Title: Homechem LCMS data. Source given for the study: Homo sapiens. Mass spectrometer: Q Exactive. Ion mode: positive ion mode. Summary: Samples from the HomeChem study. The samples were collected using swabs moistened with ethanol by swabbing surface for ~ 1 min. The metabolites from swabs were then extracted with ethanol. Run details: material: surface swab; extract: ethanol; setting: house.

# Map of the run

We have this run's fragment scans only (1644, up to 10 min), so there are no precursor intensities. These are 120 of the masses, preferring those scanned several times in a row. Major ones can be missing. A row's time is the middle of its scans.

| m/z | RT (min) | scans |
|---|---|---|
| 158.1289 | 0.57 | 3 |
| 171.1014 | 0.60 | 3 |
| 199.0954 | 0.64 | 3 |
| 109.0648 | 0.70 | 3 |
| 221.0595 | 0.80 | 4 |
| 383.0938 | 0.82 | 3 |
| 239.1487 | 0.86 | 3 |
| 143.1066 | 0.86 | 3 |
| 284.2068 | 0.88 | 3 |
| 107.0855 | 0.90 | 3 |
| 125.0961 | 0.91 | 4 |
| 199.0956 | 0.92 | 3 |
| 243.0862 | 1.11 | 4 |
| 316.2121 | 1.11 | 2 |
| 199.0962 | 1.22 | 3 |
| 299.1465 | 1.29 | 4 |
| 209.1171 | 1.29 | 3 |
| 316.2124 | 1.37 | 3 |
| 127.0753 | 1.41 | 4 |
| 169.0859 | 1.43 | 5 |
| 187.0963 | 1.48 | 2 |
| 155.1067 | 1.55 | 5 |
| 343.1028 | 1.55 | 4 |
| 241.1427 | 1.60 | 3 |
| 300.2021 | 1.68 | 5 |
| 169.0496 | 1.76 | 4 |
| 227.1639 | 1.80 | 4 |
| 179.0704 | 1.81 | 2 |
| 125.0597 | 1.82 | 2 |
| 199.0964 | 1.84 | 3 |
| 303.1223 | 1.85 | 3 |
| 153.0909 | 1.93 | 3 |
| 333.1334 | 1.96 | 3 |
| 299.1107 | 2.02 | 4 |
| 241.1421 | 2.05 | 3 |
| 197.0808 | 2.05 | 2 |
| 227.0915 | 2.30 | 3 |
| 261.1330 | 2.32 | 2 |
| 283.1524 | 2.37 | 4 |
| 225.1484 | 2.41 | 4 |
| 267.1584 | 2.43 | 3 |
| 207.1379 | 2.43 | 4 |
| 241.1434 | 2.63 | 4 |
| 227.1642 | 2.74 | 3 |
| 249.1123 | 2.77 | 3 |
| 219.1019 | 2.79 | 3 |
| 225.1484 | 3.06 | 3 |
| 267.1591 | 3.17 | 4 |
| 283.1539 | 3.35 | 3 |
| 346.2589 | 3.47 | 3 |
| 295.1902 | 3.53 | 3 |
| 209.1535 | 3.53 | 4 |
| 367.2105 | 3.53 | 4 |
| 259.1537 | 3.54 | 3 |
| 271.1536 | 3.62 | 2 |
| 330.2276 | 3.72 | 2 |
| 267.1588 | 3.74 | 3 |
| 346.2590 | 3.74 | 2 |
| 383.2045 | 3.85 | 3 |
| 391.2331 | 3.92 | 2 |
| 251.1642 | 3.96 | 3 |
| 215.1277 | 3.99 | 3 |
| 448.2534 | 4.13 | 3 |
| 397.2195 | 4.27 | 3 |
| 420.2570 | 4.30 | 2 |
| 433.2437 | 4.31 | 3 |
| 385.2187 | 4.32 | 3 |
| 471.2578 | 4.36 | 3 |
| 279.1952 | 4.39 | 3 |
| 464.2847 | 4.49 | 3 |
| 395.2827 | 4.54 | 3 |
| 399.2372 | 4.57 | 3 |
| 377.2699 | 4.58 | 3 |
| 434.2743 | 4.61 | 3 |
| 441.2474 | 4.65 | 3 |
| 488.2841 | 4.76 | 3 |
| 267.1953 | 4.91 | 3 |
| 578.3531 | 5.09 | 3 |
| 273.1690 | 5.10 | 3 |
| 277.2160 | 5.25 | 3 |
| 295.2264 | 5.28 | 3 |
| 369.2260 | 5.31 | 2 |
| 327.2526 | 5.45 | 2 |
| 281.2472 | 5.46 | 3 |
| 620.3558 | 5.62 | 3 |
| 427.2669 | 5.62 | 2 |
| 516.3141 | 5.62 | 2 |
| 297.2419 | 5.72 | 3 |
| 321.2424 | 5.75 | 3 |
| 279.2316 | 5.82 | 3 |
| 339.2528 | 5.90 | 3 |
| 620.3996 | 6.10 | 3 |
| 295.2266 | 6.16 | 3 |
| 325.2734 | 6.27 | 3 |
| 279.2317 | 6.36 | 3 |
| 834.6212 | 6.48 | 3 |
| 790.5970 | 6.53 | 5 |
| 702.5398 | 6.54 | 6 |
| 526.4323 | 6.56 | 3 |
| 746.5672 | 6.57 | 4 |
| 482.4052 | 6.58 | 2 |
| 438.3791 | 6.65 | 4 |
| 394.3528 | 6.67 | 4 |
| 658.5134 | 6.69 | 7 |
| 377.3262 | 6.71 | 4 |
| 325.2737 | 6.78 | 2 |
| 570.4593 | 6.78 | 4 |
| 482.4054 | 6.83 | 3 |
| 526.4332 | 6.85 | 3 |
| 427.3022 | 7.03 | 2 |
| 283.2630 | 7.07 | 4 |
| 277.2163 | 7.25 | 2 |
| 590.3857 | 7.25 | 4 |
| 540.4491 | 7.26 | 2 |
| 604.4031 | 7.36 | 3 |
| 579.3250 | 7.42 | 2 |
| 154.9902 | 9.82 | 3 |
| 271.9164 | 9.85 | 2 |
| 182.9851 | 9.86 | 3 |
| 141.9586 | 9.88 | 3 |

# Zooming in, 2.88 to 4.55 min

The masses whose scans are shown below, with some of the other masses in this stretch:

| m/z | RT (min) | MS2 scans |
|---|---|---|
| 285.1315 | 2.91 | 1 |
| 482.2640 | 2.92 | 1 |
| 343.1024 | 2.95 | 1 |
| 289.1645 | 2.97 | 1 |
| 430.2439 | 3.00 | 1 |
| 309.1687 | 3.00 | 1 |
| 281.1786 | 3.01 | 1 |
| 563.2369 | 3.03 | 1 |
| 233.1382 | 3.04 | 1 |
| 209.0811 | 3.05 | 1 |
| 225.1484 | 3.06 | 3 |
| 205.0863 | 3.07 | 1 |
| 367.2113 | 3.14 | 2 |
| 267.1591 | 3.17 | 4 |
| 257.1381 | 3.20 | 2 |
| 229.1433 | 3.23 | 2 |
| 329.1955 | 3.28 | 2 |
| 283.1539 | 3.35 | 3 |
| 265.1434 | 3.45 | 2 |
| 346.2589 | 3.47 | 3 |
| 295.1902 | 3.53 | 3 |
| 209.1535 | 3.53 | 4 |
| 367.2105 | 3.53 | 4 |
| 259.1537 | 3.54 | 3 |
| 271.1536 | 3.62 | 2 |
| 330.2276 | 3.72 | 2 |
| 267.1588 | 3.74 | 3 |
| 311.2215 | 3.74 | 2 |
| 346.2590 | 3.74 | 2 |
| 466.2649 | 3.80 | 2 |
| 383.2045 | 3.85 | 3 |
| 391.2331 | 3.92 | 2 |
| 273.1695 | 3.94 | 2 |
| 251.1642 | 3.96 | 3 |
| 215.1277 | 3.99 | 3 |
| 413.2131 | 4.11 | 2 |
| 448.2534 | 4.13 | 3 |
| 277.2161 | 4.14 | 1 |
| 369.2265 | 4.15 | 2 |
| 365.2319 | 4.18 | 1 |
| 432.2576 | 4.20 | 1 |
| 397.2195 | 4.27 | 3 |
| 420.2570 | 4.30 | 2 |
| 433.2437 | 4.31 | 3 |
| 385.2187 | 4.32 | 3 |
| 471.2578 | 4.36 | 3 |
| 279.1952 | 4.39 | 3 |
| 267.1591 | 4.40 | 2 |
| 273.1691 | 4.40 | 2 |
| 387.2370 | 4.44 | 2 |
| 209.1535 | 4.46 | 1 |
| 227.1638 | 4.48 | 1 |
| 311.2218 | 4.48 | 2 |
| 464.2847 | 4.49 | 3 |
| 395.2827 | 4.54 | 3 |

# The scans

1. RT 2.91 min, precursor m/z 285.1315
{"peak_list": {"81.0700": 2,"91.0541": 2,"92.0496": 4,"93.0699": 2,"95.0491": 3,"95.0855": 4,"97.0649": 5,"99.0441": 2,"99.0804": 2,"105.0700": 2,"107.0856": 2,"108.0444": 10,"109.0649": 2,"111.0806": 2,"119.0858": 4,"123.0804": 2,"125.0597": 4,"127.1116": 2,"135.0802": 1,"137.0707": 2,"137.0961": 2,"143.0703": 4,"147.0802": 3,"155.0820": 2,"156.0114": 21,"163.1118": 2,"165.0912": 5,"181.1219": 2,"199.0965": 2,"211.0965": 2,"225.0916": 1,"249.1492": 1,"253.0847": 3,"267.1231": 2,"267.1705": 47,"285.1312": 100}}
Ion formula probably C12H22NaO6+. This ion alone may not settle the call.

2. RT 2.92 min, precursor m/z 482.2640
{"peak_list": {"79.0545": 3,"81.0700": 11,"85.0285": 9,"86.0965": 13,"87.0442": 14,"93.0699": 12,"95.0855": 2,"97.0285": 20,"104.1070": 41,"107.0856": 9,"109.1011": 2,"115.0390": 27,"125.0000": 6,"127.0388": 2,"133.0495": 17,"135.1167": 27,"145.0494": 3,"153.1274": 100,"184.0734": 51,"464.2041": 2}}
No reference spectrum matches. Ranked ion formulas (unconfirmed): C27H36N3O5+, score 0.09. Fragments with one fitting formula: 153.1274 C10H17O+, 135.1167 C10H15+, 133.0495 C5H9O4+, 115.0390 C5H7O3+, 107.0856 C8H11+, 104.1070 C5H14NO+, 97.0285 C5H5O2+, 93.0699 C7H9+, 87.0442 C4H7O2+, 86.0965 C5H12N+, 85.0285 C4H5O2+, 81.0700 C6H9+. Often a marker: 104.1070 (choline); isomers are possible.

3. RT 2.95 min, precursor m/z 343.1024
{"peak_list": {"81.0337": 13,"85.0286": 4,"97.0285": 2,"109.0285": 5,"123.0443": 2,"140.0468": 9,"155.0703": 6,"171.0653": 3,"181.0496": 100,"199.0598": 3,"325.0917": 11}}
Tentatively COc1cc(C(=O)OCC2OC(O)C(O)C(O)C2O)cc(OC)c1O or a related isomer (C15H20O10, [M+H-H2O]+). Estimated probability 0.59. Likely class: Tannins.
Peak formulas, by exact mass:
- m/z 81.0337 C5H5O+
- m/z 109.0285 C6H5O2+
- m/z 155.0703 C8H11O3+
- m/z 181.0496 C9H9O4+
- m/z 325.0917 C15H17O8+

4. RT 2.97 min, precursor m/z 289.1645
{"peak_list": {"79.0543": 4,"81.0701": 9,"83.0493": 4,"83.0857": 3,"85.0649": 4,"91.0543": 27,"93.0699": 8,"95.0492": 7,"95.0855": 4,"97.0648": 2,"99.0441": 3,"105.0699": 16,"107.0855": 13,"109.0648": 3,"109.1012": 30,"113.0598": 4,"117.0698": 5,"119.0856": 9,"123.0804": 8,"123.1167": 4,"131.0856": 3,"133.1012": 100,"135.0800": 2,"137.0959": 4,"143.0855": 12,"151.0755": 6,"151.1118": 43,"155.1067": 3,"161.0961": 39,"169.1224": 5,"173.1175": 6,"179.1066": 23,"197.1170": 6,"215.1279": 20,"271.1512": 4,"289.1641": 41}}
Tentatively the lipid MG 11:2;O2 (C14H24O6, [M+H]+). Estimated probability 0.57.
Peak formulas, by exact mass:
- m/z 79.0543 C6H7+
- m/z 81.0701 C6H9+
- m/z 83.0493 C5H7O+
- m/z 85.0649 C5H9O+
- m/z 91.0543 C7H7+
- m/z 93.0699 C7H9+
- m/z 95.0492 C6H7O+
- m/z 105.0699 C8H9+
- m/z 107.0855 C8H11+
- m/z 109.1012 C8H13+
- m/z 113.0598 C6H9O2+
- m/z 117.0698 C9H9+
- m/z 119.0856 C9H11+
- m/z 123.1167 C9H15+
- m/z 133.1012 C10H13+
- m/z 137.0959 C9H13O+
- m/z 143.0855 C11H11+
- m/z 151.0755 C9H11O2+
- m/z 151.1118 C10H15O+
- m/z 161.0961 C11H13O+
- m/z 169.1224 C10H17O2+
- m/z 173.1175 C9H17O3+
- m/z 179.1066 C11H15O2+
- m/z 197.1170 C11H17O3+
- m/z 215.1279 C11H19O4+
- m/z 289.1641 C14H25O6+ precursor

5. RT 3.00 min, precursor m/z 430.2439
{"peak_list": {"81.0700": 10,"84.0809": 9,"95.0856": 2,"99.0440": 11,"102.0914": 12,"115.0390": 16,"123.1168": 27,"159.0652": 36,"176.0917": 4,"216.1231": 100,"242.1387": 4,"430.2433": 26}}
Likely COC(=O)CCC(=O)OCCN1C(C)(C)CC(OC(=O)CCC(=O)OC)CC1(C)C (C21H35NO8, [M+H]+). Estimated probability 0.78. Likely class: Carboxylic acids and derivatives.
Chance of each structure for C21H35NO8 [M+H]+:
- COC(=O)CCC(=O)OCCN1C(C)(C)CC(OC(=O)CCC(=O)OC)CC1(C)C, p=78%
- not listed, p=22%
Peak formulas, by exact mass:
- m/z 81.0700 C6H9+
- m/z 84.0809 C5H10N+ tetrahydropyridinium (piperidine type)
- m/z 99.0440 C5H7O2+
- m/z 102.0914 C5H12NO+
- m/z 115.0390 C5H7O3+ (piece *C(=O)CCC(=O)OC)
- m/z 123.1168 C9H15+
- m/z 159.0652 C7H11O4+ (piece *CCOC(=O)CCC(=O)OC)
- m/z 176.0917 C7H14NO4+
- m/z 216.1231 C10H18NO4+
- m/z 242.1387 C12H20NO4+
- m/z 430.2433 C21H36NO8+ precursor

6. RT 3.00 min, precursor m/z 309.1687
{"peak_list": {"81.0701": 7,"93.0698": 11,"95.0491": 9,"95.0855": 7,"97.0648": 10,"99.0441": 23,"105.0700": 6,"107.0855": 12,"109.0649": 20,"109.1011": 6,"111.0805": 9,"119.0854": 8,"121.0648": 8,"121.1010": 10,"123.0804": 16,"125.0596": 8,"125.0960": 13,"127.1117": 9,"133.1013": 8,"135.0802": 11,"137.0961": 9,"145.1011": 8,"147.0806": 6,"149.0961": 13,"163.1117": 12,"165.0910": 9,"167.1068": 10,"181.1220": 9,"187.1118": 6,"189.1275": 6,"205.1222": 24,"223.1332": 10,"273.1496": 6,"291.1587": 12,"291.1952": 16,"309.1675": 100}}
Ion formula probably C15H26NaO5+. Estimated probability 0.64.
Peak formulas, by exact mass:
- m/z 81.0701 C6H9+
- m/z 93.0698 C7H9+
- m/z 95.0491 C6H7O+
- m/z 95.0855 C7H11+
- m/z 97.0648 C6H9O+
- m/z 99.0441 C5H7O2+
- m/z 105.0700 C8H9+
- m/z 107.0855 C8H11+
- m/z 109.0649 C7H9O+
- m/z 109.1011 C8H13+
- m/z 111.0805 C7H11O+
- m/z 119.0854 C9H11+
- m/z 121.0648 C8H9O+
- m/z 125.0596 C7H9O2+
- m/z 127.1117 C8H15O+
- m/z 133.1013 C10H13+
- m/z 137.0961 C9H13O+
- m/z 145.1011 C11H13+
- m/z 147.0806 C10H11O+
- m/z 149.0961 C10H13O+
- m/z 163.1117 C11H15O+
- m/z 165.0910 C10H13O2+
- m/z 167.1068 C10H15O2+
- m/z 181.1220 C11H17O2+
- m/z 187.1118 C13H15O+
- m/z 189.1275 C13H17O+
- m/z 205.1222 C13H17O2+
- m/z 223.1332 C13H19O3+
- m/z 309.1675 C15H26NaO5+ precursor

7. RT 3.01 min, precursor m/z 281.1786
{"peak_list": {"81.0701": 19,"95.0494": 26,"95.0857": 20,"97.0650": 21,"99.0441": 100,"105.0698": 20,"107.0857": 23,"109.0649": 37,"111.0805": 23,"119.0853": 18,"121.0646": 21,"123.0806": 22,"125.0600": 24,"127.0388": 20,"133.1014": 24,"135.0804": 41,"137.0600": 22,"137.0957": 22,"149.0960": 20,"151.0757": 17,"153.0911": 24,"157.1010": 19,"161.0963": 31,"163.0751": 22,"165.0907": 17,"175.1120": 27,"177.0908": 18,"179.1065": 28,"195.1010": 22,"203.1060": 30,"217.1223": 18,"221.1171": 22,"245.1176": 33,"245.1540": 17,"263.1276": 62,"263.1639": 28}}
Ion formula probably C12H26NO6+. The selected precursor is its M+1 isotope peak. Estimated probability 0.68.

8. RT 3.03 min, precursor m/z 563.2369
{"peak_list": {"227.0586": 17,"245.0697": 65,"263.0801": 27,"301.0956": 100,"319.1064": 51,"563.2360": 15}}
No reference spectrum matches. Ranked ion formulas (unconfirmed): C27H41NaO9P+, score 0.13.

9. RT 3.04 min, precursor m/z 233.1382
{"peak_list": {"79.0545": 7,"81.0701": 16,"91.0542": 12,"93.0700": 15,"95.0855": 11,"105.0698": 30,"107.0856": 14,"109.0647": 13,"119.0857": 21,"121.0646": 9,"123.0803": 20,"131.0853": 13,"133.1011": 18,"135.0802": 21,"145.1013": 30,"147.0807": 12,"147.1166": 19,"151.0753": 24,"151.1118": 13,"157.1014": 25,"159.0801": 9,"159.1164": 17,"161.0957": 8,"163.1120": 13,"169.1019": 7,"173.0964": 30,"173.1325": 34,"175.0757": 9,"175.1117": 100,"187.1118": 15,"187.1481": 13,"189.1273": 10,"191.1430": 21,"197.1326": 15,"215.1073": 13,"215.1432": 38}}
Composition C11H21O5+; not identified further. This ion alone may not settle the call.

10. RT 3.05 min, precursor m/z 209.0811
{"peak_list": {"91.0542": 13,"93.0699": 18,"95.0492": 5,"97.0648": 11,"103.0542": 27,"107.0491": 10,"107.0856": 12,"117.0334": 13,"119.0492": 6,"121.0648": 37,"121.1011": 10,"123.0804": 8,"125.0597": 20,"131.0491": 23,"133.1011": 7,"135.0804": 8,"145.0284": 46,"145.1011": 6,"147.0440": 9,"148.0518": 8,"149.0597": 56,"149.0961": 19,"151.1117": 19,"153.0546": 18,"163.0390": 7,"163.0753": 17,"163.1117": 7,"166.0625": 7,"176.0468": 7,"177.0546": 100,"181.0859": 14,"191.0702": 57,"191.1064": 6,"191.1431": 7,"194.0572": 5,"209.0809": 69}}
[M+H]+ of C11H12O4; best candidate, uncertain: Sinapaldehyde, COc1cc(C=CC=O)cc(OC)c1O. Estimated probability 0.64.
Chance of each structure for C11H12O4 [M+H]+:
- Sinapaldehyde, COc1cc(C=CC=O)cc(OC)c1O, p=64%
- 6,8-dimethoxy-2H-chromen-7-ol, COc1cc2c(c(OC)c1O)OCC=C2, p=5%
- C=CCC1=CC(=O)C(OC)=C(OC)C1=O (in silico), p=3%
- not listed, p=28%
Peak formulas, by exact mass:
- m/z 91.0542 C7H7+
- m/z 93.0699 C7H9+
- m/z 95.0492 C6H7O+
- m/z 97.0648 C6H9O+
- m/z 103.0542 C8H7+
- m/z 107.0491 C7H7O+
- m/z 107.0856 C8H11+
- m/z 117.0334 C8H5O+
- m/z 119.0492 C8H7O+
- m/z 121.0648 C8H9O+
- m/z 125.0597 C7H9O2+
- m/z 131.0491 C9H7O+
- m/z 145.0284 C9H5O2+
- m/z 147.0440 C9H7O2+
- m/z 149.0597 C9H9O2+
- m/z 153.0546 C8H9O3+
- m/z 163.0390 C9H7O3+
- m/z 163.0753 C10H11O2+
- m/z 177.0546 C10H9O3+
- m/z 181.0859 C10H13O3+
- m/z 191.0702 C11H11O3+
- m/z 209.0809 C11H13O4+ precursor

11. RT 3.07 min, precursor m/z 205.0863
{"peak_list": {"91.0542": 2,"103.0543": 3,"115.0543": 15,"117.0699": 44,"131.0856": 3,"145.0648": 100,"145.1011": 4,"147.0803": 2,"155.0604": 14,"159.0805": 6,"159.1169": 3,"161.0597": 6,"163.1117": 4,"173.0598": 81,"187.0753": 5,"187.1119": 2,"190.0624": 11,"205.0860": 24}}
Level 3: related to the [M+H-H2O]+ ion of Sinapyl alcohol, COc1cc(C=CCO)cc(OC)c1O, with +C (+12.0000 Da). Ion formula C12H13O3+. The link is tentative.
Peak formulas, by exact mass:
- m/z 91.0542 C7H7+
- m/z 103.0543 C8H7+
- m/z 115.0543 C9H7+
- m/z 117.0699 C9H9+
- m/z 131.0856 C10H11+
- m/z 145.0648 C10H9O+
- m/z 147.0803 C10H11O+
- m/z 161.0597 C10H9O2+
- m/z 173.0598 C11H9O2+
- m/z 190.0624 C11H10O3+•
- m/z 205.0860 C12H13O3+ precursor

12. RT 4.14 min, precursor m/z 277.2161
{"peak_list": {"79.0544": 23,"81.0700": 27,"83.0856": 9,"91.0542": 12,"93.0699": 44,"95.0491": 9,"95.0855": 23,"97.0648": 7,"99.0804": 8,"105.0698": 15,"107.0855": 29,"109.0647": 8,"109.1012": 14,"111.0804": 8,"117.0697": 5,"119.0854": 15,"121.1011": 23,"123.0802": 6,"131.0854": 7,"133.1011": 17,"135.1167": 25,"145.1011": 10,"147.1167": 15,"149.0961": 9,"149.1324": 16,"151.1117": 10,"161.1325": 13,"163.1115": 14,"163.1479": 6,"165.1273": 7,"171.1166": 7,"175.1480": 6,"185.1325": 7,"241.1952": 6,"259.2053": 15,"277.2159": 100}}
Composition C18H29O2+; not identified further. Estimated probability 1.00.
Peak formulas, by exact mass:
- m/z 79.0544 C6H7+
- m/z 81.0700 C6H9+
- m/z 83.0856 C6H11+
- m/z 91.0542 C7H7+
- m/z 93.0699 C7H9+
- m/z 95.0491 C6H7O+
- m/z 95.0855 C7H11+
- m/z 97.0648 C6H9O+
- m/z 99.0804 C6H11O+
- m/z 105.0698 C8H9+
- m/z 107.0855 C8H11+
- m/z 109.0647 C7H9O+
- m/z 109.1012 C8H13+
- m/z 111.0804 C7H11O+
- m/z 117.0697 C9H9+
- m/z 119.0854 C9H11+
- m/z 131.0854 C10H11+
- m/z 133.1011 C10H13+
- m/z 135.1167 C10H15+
- m/z 145.1011 C11H13+
- m/z 147.1167 C11H15+
- m/z 149.0961 C10H13O+
- m/z 149.1324 C11H17+
- m/z 151.1117 C10H15O+
- m/z 161.1325 C12H17+
- m/z 163.1115 C11H15O+
- m/z 163.1479 C12H19+
- m/z 165.1273 C11H17O+
- m/z 175.1480 C13H19+
- m/z 241.1952 C18H25+
- m/z 259.2053 C18H27O+
- m/z 277.2159 C18H29O2+ precursor

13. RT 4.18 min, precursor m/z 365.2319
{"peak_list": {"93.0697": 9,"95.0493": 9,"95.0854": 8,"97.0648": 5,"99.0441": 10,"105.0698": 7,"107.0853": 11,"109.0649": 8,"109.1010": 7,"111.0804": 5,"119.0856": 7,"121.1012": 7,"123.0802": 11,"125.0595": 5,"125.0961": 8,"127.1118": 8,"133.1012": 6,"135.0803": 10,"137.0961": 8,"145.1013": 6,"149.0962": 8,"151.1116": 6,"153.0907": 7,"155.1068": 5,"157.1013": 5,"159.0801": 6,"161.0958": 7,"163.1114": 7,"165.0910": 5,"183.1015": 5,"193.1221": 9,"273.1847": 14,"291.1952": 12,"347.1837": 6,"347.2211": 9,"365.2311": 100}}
Composition C21H33O5+; not identified further. Estimated probability 0.99.
Peak formulas, by exact mass:
- m/z 93.0697 C7H9+
- m/z 95.0493 C6H7O+
- m/z 95.0854 C7H11+
- m/z 97.0648 C6H9O+
- m/z 99.0441 C5H7O2+
- m/z 105.0698 C8H9+
- m/z 107.0853 C8H11+
- m/z 109.0649 C7H9O+
- m/z 109.1010 C8H13+
- m/z 111.0804 C7H11O+
- m/z 119.0856 C9H11+
- m/z 125.0595 C7H9O2+
- m/z 127.1118 C8H15O+
- m/z 133.1012 C10H13+
- m/z 137.0961 C9H13O+
- m/z 145.1013 C11H13+
- m/z 149.0962 C10H13O+
- m/z 151.1116 C10H15O+
- m/z 153.0907 C9H13O2+
- m/z 155.1068 C9H15O2+
- m/z 157.1013 C12H13+
- m/z 159.0801 C11H11O+
- m/z 161.0958 C11H13O+
- m/z 163.1114 C11H15O+
- m/z 165.0910 C10H13O2+
- m/z 183.1015 C10H15O3+
- m/z 193.1221 C12H17O2+
- m/z 273.1847 C18H25O2+
- m/z 291.1952 C18H27O3+
- m/z 347.2211 C21H31O4+
- m/z 365.2311 C21H33O5+ precursor

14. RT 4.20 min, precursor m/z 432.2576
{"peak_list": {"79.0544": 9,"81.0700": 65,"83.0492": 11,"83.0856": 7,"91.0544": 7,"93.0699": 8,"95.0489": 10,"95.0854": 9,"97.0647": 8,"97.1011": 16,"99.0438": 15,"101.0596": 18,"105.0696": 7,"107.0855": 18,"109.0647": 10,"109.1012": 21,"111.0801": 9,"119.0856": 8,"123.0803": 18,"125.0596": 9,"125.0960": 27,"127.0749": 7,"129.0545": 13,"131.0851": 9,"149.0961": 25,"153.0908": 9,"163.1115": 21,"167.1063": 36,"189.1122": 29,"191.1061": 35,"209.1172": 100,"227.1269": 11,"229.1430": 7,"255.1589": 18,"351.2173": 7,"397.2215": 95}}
C21H38NO8+; most likely C21H34O8 as [M+NH4]+. No structure assigned. Estimated probability 0.99.
Peak formulas, by exact mass:
- m/z 79.0544 C6H7+
- m/z 81.0700 C6H9+
- m/z 83.0492 C5H7O+
- m/z 83.0856 C6H11+
- m/z 91.0544 C7H7+
- m/z 93.0699 C7H9+
- m/z 95.0489 C6H7O+
- m/z 95.0854 C7H11+
- m/z 97.0647 C6H9O+
- m/z 97.1011 C7H13+
- m/z 99.0438 C5H7O2+
- m/z 101.0596 C5H9O2+
- m/z 105.0696 C8H9+
- m/z 107.0855 C8H11+
- m/z 109.0647 C7H9O+
- m/z 109.1012 C8H13+
- m/z 111.0801 C7H11O+
- m/z 119.0856 C9H11+
- m/z 125.0596 C7H9O2+
- m/z 127.0749 C7H11O2+
- m/z 129.0545 C6H9O3+
- m/z 131.0851 C10H11+
- m/z 149.0961 C10H13O+
- m/z 153.0908 C9H13O2+
- m/z 163.1115 C11H15O+
- m/z 167.1063 C10H15O2+
- m/z 189.1122 C9H17O4+
- m/z 191.1061 C12H15O2+
- m/z 209.1172 C12H17O3+
- m/z 227.1269 C12H19O4+
- m/z 229.1430 C12H21O4+
- m/z 255.1589 C14H23O4+
- m/z 351.2173 C20H31O5+
- m/z 397.2215 C21H33O7+

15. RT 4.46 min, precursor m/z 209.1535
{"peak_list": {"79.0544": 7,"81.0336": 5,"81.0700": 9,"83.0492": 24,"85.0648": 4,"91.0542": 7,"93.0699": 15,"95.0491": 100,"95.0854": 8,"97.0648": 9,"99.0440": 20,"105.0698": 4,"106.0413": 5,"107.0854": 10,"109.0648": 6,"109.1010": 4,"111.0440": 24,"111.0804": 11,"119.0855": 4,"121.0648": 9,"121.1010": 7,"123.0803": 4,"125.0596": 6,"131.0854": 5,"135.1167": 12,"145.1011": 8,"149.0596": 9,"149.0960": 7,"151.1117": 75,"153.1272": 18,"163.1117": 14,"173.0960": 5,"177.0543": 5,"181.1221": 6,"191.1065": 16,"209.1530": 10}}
Composition C13H21O2+; not identified further. Estimated probability 1.00.
Peak formulas, by exact mass:
- m/z 79.0544 C6H7+
- m/z 81.0336 C5H5O+
- m/z 81.0700 C6H9+
- m/z 83.0492 C5H7O+
- m/z 91.0542 C7H7+
- m/z 93.0699 C7H9+
- m/z 95.0491 C6H7O+
- m/z 95.0854 C7H11+
- m/z 97.0648 C6H9O+
- m/z 99.0440 C5H7O2+
- m/z 107.0854 C8H11+
- m/z 109.0648 C7H9O+
- m/z 111.0440 C6H7O2+
- m/z 111.0804 C7H11O+
- m/z 121.0648 C8H9O+
- m/z 125.0596 C7H9O2+
- m/z 131.0854 C10H11+
- m/z 135.1167 C10H15+
- m/z 145.1011 C11H13+
- m/z 149.0960 C10H13O+
- m/z 151.1117 C10H15O+
- m/z 153.1272 C10H17O+
- m/z 163.1117 C11H15O+
- m/z 181.1221 C11H17O2+
- m/z 209.1530 C13H21O2+ precursor

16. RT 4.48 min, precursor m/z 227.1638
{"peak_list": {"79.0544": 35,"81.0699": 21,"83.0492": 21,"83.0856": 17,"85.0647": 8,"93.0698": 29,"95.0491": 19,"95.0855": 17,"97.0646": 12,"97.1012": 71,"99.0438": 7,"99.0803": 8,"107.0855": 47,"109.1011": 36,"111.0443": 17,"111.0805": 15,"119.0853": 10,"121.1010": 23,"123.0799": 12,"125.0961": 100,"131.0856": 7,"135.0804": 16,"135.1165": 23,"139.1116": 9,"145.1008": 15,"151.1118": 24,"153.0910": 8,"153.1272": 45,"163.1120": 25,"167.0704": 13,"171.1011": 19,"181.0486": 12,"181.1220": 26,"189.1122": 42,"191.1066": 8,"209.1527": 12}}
Composition C13H23O3+; not identified further. Estimated probability 1.00.
Peak formulas, by exact mass:
- m/z 79.0544 C6H7+
- m/z 81.0699 C6H9+
- m/z 83.0492 C5H7O+
- m/z 83.0856 C6H11+
- m/z 85.0647 C5H9O+
- m/z 93.0698 C7H9+
- m/z 95.0491 C6H7O+
- m/z 95.0855 C7H11+
- m/z 97.0646 C6H9O+
- m/z 97.1012 C7H13+
- m/z 99.0438 C5H7O2+
- m/z 99.0803 C6H11O+
- m/z 107.0855 C8H11+
- m/z 109.1011 C8H13+
- m/z 111.0443 C6H7O2+
- m/z 111.0805 C7H11O+
- m/z 119.0853 C9H11+
- m/z 131.0856 C10H11+
- m/z 135.1165 C10H15+
- m/z 139.1116 C9H15O+
- m/z 145.1008 C11H13+
- m/z 151.1118 C10H15O+
- m/z 153.0910 C9H13O2+
- m/z 153.1272 C10H17O+
- m/z 163.1120 C11H15O+
- m/z 171.1011 C9H15O3+
- m/z 181.1220 C11H17O2+
- m/z 209.1527 C13H21O2+

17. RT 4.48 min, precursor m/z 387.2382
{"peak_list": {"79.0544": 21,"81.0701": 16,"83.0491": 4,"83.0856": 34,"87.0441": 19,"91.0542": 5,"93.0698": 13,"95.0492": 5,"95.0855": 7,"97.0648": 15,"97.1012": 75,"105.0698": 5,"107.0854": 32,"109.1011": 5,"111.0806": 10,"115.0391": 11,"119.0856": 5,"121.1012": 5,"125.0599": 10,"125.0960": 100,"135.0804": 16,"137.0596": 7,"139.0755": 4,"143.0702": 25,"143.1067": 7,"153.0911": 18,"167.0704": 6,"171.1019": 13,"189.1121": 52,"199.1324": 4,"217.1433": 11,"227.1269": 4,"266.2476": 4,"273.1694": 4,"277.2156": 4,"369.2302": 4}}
Composition C20H35O7+; not identified further. Estimated probability 0.97.
Peak formulas, by exact mass:
- m/z 79.0544 C6H7+
- m/z 81.0701 C6H9+
- m/z 83.0856 C6H11+
- m/z 87.0441 C4H7O2+
- m/z 91.0542 C7H7+
- m/z 93.0698 C7H9+
- m/z 95.0492 C6H7O+
- m/z 95.0855 C7H11+
- m/z 97.0648 C6H9O+
- m/z 97.1012 C7H13+
- m/z 105.0698 C8H9+
- m/z 107.0854 C8H11+
- m/z 109.1011 C8H13+
- m/z 111.0806 C7H11O+
- m/z 115.0391 C5H7O3+
- m/z 119.0856 C9H11+
- m/z 125.0599 C7H9O2+
- m/z 137.0596 C8H9O2+
- m/z 143.0702 C7H11O3+
- m/z 143.1067 C8H15O2+
- m/z 153.0911 C9H13O2+
- m/z 167.0704 C9H11O3+
- m/z 171.1019 C9H15O3+
- m/z 189.1121 C9H17O4+
- m/z 217.1433 C11H21O4+
- m/z 227.1269 C12H19O4+
- m/z 277.2156 C18H29O2+

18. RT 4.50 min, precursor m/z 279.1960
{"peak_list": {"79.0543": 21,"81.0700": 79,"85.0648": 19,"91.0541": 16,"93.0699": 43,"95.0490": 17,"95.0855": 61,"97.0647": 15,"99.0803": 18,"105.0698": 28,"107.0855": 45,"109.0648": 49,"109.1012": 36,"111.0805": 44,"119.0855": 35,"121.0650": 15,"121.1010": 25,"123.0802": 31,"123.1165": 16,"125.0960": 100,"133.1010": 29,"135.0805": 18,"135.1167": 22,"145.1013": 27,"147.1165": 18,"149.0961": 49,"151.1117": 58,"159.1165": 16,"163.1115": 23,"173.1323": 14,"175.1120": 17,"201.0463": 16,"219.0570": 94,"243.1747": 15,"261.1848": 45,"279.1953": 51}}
Composition C17H27O3+; not identified further. Estimated probability 1.00.
Peak formulas, by exact mass:
- m/z 79.0543 C6H7+
- m/z 81.0700 C6H9+
- m/z 85.0648 C5H9O+
- m/z 91.0541 C7H7+
- m/z 93.0699 C7H9+
- m/z 95.0490 C6H7O+
- m/z 95.0855 C7H11+
- m/z 97.0647 C6H9O+
- m/z 99.0803 C6H11O+
- m/z 105.0698 C8H9+
- m/z 107.0855 C8H11+
- m/z 109.0648 C7H9O+
- m/z 109.1012 C8H13+
- m/z 111.0805 C7H11O+
- m/z 119.0855 C9H11+
- m/z 121.0650 C8H9O+
- m/z 123.1165 C9H15+
- m/z 133.1010 C10H13+
- m/z 135.1167 C10H15+
- m/z 145.1013 C11H13+
- m/z 147.1165 C11H15+
- m/z 149.0961 C10H13O+
- m/z 151.1117 C10H15O+
- m/z 159.1165 C12H15+
- m/z 163.1115 C11H15O+
- m/z 173.1323 C13H17+
- m/z 175.1120 C12H15O+
- m/z 243.1747 C17H23O+
- m/z 261.1848 C17H25O2+
- m/z 279.1953 C17H27O3+ precursor

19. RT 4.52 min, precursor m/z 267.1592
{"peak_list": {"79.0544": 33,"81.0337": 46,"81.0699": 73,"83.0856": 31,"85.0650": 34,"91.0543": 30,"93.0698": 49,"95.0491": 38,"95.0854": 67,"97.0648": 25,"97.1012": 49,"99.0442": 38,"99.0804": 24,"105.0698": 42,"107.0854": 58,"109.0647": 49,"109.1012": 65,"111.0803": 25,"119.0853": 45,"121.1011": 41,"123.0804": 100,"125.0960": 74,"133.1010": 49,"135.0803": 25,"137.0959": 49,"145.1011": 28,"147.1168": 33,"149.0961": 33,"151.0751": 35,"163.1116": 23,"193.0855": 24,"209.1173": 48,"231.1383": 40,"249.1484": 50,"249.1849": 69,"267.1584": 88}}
Composition C15H23O4+; not identified further. Estimated probability 1.00.
Chance of each structure:
- Dihydroartemisinin, CC1CCC2C(C)C(O)OC3OC4(C)CCC1C32OO4 as [M+H-H2O]+, p=6%
- CC1=COC2OC3(C)CCC4C(C)CCC1C24OO3 as [M+H]+, p=4%
- not listed, p=90%
Peak formulas, by exact mass:
- m/z 79.0544 C6H7+
- m/z 81.0337 C5H5O+
- m/z 81.0699 C6H9+
- m/z 83.0856 C6H11+
- m/z 85.0650 C5H9O+
- m/z 91.0543 C7H7+
- m/z 93.0698 C7H9+
- m/z 95.0491 C6H7O+
- m/z 95.0854 C7H11+
- m/z 97.0648 C6H9O+
- m/z 97.1012 C7H13+
- m/z 99.0442 C5H7O2+
- m/z 99.0804 C6H11O+
- m/z 105.0698 C8H9+
- m/z 107.0854 C8H11+
- m/z 109.0647 C7H9O+
- m/z 109.1012 C8H13+
- m/z 111.0803 C7H11O+
- m/z 119.0853 C9H11+
- m/z 133.1010 C10H13+
- m/z 137.0959 C9H13O+
- m/z 145.1011 C11H13+
- m/z 147.1168 C11H15+
- m/z 149.0961 C10H13O+
- m/z 151.0751 C9H11O2+
- m/z 163.1116 C11H15O+
- m/z 193.0855 C11H13O3+
- m/z 209.1173 C12H17O3+
- m/z 231.1383 C15H19O2+
- m/z 249.1484 C15H21O3+
- m/z 267.1584 C15H23O4+ precursor

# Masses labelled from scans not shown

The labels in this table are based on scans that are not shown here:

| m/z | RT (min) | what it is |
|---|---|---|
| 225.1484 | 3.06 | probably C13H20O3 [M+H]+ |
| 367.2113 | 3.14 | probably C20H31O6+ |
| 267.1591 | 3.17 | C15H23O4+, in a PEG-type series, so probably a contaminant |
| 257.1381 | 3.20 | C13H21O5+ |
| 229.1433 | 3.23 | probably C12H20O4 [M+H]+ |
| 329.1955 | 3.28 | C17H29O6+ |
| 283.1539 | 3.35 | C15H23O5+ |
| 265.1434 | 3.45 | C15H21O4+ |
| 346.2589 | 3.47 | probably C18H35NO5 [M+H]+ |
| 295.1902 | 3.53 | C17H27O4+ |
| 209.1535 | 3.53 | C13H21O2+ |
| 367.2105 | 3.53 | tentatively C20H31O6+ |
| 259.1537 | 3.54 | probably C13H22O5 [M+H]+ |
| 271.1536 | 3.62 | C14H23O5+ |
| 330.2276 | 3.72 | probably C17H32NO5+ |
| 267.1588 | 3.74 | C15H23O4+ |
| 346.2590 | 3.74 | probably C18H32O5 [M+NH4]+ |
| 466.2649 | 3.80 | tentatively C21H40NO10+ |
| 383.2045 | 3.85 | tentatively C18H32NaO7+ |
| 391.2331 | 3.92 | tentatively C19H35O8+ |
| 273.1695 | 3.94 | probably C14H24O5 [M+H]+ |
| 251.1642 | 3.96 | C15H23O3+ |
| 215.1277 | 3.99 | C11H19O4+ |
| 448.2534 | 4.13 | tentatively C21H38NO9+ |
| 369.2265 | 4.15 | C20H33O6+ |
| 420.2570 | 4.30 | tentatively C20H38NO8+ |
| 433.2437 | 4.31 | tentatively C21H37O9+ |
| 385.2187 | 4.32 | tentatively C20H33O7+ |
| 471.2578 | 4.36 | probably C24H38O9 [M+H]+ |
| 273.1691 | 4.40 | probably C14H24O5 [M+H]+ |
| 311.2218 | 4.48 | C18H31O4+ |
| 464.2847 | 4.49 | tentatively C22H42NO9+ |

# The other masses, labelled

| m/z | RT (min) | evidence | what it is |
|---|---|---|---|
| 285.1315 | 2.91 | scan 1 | tentatively C12H22NaO6+ |
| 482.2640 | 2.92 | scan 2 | unassigned |
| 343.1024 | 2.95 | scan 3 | tentatively COc1cc(C(=O)OCC2OC(O)C(O)C(O)C2O)cc(OC)c1O or an isomer, C15H20O10 [M+H-H2O]+ |
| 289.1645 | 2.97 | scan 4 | tentatively MG 11:2;O2, C14H24O6 [M+H]+ |
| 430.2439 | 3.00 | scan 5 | likely COC(=O)CCC(=O)OCCN1C(C)(C)CC(OC(=O)CCC(=O)OC)CC1(C)C, C21H35NO8 [M+H]+, usually a lab contaminant |
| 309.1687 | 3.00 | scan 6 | tentatively C15H26NaO5+ |
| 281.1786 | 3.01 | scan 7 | perhaps an isotope peak of C12H26NO6+ |
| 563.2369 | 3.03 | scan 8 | unassigned |
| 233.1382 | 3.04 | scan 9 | probably C11H21O5+ |
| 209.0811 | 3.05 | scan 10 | tentatively Sinapaldehyde, C11H12O4 [M+H]+ |
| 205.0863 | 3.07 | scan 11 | C12H13O3+ |
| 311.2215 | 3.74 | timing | probably [M+H-H2O]+ of the molecule that gives 346.2590 (C18H32O5) |
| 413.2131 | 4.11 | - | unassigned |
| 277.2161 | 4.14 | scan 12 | C18H29O2+ |
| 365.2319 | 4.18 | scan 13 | C21H33O5+ |
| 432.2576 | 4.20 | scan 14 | probably C21H34O8 [M+NH4]+ |
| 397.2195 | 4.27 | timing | probably [M+H-H2O]+ of the molecule that gives 432.2576 (C21H34O8) |
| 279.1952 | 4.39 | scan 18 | C17H27O3+ |
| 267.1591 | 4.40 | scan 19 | C15H23O4+ |
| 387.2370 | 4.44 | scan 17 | C20H35O7+ |
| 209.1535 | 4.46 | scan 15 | C13H21O2+ |
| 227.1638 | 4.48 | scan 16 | C13H23O3+ |
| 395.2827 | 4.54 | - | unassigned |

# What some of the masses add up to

- At 3.74 min, 2 masses probably come from one molecule, C18H32O5: 346.2590 [M+NH4]+ and 311.2215 [M+H-H2O]+.
- At 4.20 min, 2 masses probably come from one molecule, C21H34O8: 432.2576 [M+NH4]+ and 397.2195 [M+H-H2O]+.